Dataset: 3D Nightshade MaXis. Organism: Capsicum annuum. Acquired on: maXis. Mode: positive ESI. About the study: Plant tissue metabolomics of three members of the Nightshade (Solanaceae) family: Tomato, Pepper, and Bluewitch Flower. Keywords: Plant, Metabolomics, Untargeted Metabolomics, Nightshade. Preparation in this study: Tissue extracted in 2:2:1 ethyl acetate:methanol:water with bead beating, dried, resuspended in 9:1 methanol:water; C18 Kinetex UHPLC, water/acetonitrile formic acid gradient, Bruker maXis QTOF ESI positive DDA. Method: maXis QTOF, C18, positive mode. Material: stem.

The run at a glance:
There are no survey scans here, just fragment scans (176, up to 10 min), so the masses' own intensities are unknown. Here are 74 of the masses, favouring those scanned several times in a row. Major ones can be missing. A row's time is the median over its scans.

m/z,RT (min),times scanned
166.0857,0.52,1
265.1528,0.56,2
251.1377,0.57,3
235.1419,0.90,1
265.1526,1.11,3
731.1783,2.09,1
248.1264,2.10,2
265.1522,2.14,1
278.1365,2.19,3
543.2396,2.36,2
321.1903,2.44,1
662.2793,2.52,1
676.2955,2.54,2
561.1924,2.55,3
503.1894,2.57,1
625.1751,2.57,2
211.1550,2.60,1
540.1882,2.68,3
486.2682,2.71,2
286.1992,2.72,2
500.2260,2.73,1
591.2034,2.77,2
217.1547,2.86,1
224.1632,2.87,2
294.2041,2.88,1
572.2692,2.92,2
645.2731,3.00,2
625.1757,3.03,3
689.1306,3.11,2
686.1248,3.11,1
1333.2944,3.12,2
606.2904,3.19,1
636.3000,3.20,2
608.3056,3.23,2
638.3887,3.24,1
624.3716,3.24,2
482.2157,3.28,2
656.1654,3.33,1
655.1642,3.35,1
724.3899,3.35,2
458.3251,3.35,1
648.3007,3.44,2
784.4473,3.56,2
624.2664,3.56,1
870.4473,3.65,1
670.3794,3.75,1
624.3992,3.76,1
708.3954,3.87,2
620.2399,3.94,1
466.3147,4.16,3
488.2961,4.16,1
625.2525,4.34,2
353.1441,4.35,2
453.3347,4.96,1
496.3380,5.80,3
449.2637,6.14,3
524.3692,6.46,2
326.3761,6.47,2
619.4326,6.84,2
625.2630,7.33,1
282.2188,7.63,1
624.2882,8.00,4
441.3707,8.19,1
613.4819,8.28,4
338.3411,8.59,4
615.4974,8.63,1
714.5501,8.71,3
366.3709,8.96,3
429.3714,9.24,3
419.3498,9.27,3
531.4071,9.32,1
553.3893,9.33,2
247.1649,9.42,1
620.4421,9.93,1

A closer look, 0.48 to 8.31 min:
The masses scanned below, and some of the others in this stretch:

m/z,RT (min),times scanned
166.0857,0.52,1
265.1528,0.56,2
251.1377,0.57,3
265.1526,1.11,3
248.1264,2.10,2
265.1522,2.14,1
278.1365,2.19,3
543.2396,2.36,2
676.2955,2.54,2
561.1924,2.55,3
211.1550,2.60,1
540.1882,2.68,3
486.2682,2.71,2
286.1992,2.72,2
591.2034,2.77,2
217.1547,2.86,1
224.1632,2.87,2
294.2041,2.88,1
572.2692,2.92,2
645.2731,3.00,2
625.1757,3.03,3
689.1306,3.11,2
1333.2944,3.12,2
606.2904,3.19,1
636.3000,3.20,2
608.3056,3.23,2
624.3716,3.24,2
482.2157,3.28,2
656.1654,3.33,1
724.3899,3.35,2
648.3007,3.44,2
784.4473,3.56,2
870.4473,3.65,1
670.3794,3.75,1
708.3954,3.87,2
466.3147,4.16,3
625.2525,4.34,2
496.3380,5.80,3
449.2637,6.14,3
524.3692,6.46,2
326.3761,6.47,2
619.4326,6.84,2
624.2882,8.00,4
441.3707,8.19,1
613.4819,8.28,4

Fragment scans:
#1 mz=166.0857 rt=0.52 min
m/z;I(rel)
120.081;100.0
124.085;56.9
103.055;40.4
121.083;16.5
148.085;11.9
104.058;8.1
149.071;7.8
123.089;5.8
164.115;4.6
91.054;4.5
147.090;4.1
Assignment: Neutral losses: CH2O2 to 120.081. Assigned product ions: 120.081 C8H10N+, 103.055 C8H7+, 91.054 C7H7+. Likely Phenylalanine, NC(Cc1ccccc1)C(=O)O (C9H11NO2, [M+H]+). Estimated probability 0.87. Likely class: Carboxylic acids and derivatives.
Ranked candidates for C9H11NO2 [M+H]+: Phenylalanine, NC(Cc1ccccc1)C(=O)O: 0.87 | not listed: 0.13

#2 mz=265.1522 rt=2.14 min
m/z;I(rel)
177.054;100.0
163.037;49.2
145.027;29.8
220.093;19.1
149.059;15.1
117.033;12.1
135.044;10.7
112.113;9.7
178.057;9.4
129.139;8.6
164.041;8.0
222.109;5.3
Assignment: Neutral losses: C2H7N to 220.093. [M+H]+ of C14H20N2O3; best candidate, uncertain: COc1ccc(C=CC(=O)NCCCCN)cc1O. Estimated probability 0.66. Likely class: Cinnamic acids and derivatives.
Ranked candidates for C14H20N2O3 [M+H]+: COc1ccc(C=CC(=O)NCCCCN)cc1O: 0.66 | Feruloylputrescine, COc1cc(C=CC(=O)NCCCCN)ccc1O: 0.16 | not listed: 0.18

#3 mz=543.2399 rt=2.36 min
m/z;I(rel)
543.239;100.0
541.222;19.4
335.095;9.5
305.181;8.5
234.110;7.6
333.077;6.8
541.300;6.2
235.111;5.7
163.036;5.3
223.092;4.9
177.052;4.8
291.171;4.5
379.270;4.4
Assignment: C24H40NaO12+; most likely C24H40O12 as [M+Na]+. No structure assigned. A better scan would help confirm this. Estimated probability 0.90.

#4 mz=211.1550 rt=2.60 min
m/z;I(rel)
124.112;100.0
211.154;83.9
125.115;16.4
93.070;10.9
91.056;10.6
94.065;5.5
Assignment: Fragments: 124.112 C8H14N+, 93.070 C7H9+. Best ion formula, uncertain: C10H19N4O+. Estimated probability 0.76.

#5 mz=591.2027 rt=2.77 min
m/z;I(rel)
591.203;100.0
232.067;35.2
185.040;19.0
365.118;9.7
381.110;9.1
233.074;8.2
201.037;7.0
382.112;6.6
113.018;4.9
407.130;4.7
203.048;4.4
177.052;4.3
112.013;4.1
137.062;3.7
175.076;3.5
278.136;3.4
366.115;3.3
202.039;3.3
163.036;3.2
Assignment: The ion is C27H36NaO13+.

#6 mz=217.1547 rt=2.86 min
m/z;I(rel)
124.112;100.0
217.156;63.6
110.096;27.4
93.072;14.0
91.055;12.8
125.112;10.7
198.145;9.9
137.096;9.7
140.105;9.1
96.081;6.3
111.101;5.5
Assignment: Candidate ion formulas, none certain: C10H21N2O3+ 0.52. If right, neutral C10H20N2O3, [M+H]+. If C10H21N2O3+: peaks explained: 124.112 C8H14N+, 110.096 C7H12N+.

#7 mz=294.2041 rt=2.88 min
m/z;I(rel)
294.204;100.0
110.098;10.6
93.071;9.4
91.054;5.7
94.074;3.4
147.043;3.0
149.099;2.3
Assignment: Low-mass fragments fit 110.098 C7H12N+, 93.071 C7H9+. Candidate ion formulas, none certain: C17H28NO3+ 0.40.

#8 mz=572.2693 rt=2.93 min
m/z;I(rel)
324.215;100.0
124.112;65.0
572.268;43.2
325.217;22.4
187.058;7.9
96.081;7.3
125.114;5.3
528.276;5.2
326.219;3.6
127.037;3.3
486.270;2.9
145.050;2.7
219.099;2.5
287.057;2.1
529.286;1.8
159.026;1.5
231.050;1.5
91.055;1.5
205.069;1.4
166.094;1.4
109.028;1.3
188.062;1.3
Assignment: Low-mass fragments fit 124.112 C8H14N+, 96.081 C6H10N+.

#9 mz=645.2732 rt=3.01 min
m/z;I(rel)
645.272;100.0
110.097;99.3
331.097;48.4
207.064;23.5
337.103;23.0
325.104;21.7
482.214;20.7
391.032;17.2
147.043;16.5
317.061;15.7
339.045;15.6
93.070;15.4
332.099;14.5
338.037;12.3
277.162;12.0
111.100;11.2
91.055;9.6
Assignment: Low-mass fragments fit 110.097 C7H12N+, 93.070 C7H9+, 91.055 C7H7+.

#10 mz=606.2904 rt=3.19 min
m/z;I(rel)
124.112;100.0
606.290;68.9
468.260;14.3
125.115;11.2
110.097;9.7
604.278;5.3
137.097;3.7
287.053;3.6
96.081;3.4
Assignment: Low-mass fragments fit 124.112 C8H14N+, 110.097 C7H12N+. Candidate ion formulas, none certain: C31H44NO11+ 0.17.

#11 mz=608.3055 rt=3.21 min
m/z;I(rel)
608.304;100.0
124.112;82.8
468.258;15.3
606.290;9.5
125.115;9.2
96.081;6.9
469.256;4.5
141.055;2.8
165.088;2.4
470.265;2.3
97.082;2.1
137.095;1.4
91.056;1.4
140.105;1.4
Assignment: Low-mass fragments fit 124.112 C8H14N+, 96.081 C6H10N+.

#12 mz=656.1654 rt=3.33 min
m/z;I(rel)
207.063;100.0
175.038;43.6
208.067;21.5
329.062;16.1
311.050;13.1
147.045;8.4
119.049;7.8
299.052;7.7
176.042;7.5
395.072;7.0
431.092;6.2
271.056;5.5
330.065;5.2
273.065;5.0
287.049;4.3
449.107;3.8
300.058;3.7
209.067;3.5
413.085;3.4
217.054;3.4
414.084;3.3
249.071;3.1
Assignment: Best ion formula, uncertain: C32H31O15+. What was isolated is the M+1 isotope of that ion.

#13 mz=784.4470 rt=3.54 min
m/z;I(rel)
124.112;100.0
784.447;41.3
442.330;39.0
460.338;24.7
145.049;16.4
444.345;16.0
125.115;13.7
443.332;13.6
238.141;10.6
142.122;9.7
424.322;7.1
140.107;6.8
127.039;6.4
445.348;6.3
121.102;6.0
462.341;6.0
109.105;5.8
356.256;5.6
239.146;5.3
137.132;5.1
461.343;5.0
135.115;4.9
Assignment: Neutral losses: C12H20O10 to 460.338. Low-mass fragments fit 137.132 C10H17+, 124.112 C8H14N+, 121.102 C9H13+.

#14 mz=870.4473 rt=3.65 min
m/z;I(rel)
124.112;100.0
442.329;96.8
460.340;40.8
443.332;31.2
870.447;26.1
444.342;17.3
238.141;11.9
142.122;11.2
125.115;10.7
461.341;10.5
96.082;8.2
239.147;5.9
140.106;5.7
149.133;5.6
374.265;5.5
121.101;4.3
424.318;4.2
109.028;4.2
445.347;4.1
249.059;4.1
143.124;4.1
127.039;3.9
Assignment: Low-mass fragments fit 149.133 C11H17+, 124.112 C8H14N+, 96.082 C6H10N+.

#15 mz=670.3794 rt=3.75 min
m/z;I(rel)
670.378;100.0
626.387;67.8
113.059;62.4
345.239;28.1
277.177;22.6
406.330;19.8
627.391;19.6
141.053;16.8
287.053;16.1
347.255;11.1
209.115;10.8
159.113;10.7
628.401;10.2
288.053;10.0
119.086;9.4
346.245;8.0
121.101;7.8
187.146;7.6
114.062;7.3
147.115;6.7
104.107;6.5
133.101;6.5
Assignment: Neutral losses: CO2 to 626.387. Low-mass fragments fit 133.101 C10H13+, 121.101 C9H13+, 119.086 C9H11+, 104.107 C5H14NO+.

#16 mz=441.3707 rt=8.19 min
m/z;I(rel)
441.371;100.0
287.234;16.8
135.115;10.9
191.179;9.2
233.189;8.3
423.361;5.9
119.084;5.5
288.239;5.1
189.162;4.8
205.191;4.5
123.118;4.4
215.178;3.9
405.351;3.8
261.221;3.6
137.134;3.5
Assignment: Neutral losses: H2O to 423.361, 2 H2O to 405.351. Assigned ions: 287.234 C20H31O+, 191.179 C14H23+. Tentatively 11-oxo-alpha-amyrin, CC1CCC2(C)CCC3(C)C(=CC(=O)C4C5(C)CCC(O)C(C)(C)C5CCC43C)C2C1C or a related isomer (C30H48O2, [M+H]+). Estimated probability 0.56. Likely class: Prenol lipids.
Ranked candidates for C30H48O2 [M+H]+: 11-oxo-alpha-amyrin, CC1CCC2(C)CCC3(C)C(=CC(=O)C4C5(C)CCC(O)C(C)(C)C5CCC43C)C2C1C: 0.34 | 11-oxo-beta-amyrin, CC1(C)CCC2(C)CCC3(C)C(=CC(=O)C4C5(C)CCC(O)C(C)(C)C5CCC43C)C2C1: 0.30 | not listed: 0.36

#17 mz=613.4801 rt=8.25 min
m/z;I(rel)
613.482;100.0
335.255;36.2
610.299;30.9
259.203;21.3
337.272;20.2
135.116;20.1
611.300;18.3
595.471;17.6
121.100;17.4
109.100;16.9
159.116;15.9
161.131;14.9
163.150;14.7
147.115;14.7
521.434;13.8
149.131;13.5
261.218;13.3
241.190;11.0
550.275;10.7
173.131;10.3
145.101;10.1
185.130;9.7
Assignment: Neutral losses: H2O to 595.471. Assigned ions: 337.272 C21H37O3+, 335.255 C21H35O3+. C39H65O5+; most likely C39H64O5 as [M+H]+. No structure assigned. Estimated probability 0.92. Likely class: Glycerolipids.

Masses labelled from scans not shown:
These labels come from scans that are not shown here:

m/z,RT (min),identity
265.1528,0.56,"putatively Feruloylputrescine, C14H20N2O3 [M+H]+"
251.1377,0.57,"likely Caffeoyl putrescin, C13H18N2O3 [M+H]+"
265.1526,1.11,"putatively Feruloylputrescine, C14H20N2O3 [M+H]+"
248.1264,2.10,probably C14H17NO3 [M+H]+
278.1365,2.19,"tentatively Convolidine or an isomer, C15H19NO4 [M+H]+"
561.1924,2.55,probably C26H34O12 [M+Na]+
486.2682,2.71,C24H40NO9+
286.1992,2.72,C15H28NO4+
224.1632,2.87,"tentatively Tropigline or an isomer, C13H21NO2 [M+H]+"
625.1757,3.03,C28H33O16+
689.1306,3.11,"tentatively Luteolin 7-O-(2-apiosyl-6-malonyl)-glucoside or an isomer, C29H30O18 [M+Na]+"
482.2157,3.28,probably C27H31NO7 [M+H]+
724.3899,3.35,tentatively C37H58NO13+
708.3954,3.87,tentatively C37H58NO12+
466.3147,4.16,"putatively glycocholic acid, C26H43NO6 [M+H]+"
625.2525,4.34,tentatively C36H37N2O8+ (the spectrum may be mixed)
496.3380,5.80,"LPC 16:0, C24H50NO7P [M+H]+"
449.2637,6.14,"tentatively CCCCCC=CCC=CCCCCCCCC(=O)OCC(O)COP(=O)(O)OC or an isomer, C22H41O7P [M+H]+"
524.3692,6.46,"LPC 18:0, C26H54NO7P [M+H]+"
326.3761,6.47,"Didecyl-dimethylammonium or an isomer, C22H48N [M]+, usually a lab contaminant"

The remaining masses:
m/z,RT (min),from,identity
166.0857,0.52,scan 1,"likely Phenylalanine, C9H11NO2 [M+H]+"
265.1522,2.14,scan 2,"tentatively COc1ccc(C=CC(=O)NCCCCN)cc1O, C14H20N2O3 [M+H]+"
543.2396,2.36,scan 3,probably C24H40O12 [M+Na]+
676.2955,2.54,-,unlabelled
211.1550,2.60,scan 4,tentatively C10H19N4O+
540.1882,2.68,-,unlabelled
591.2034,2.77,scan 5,probably C27H36NaO13+
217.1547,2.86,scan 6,unlabelled
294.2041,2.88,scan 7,unlabelled
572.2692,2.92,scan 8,unlabelled
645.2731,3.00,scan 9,unlabelled
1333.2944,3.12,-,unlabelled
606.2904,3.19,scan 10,unlabelled
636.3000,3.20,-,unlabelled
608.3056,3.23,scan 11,unlabelled
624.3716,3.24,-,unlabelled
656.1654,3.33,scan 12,perhaps an isotope peak of C32H31O15+
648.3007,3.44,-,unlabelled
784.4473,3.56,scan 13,unlabelled
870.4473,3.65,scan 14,unlabelled
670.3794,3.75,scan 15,unlabelled
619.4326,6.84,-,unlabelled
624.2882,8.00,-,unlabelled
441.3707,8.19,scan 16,"tentatively 11-oxo-alpha-amyrin or an isomer, C30H48O2 [M+H]+"
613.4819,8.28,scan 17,probably C39H64O5 [M+H]+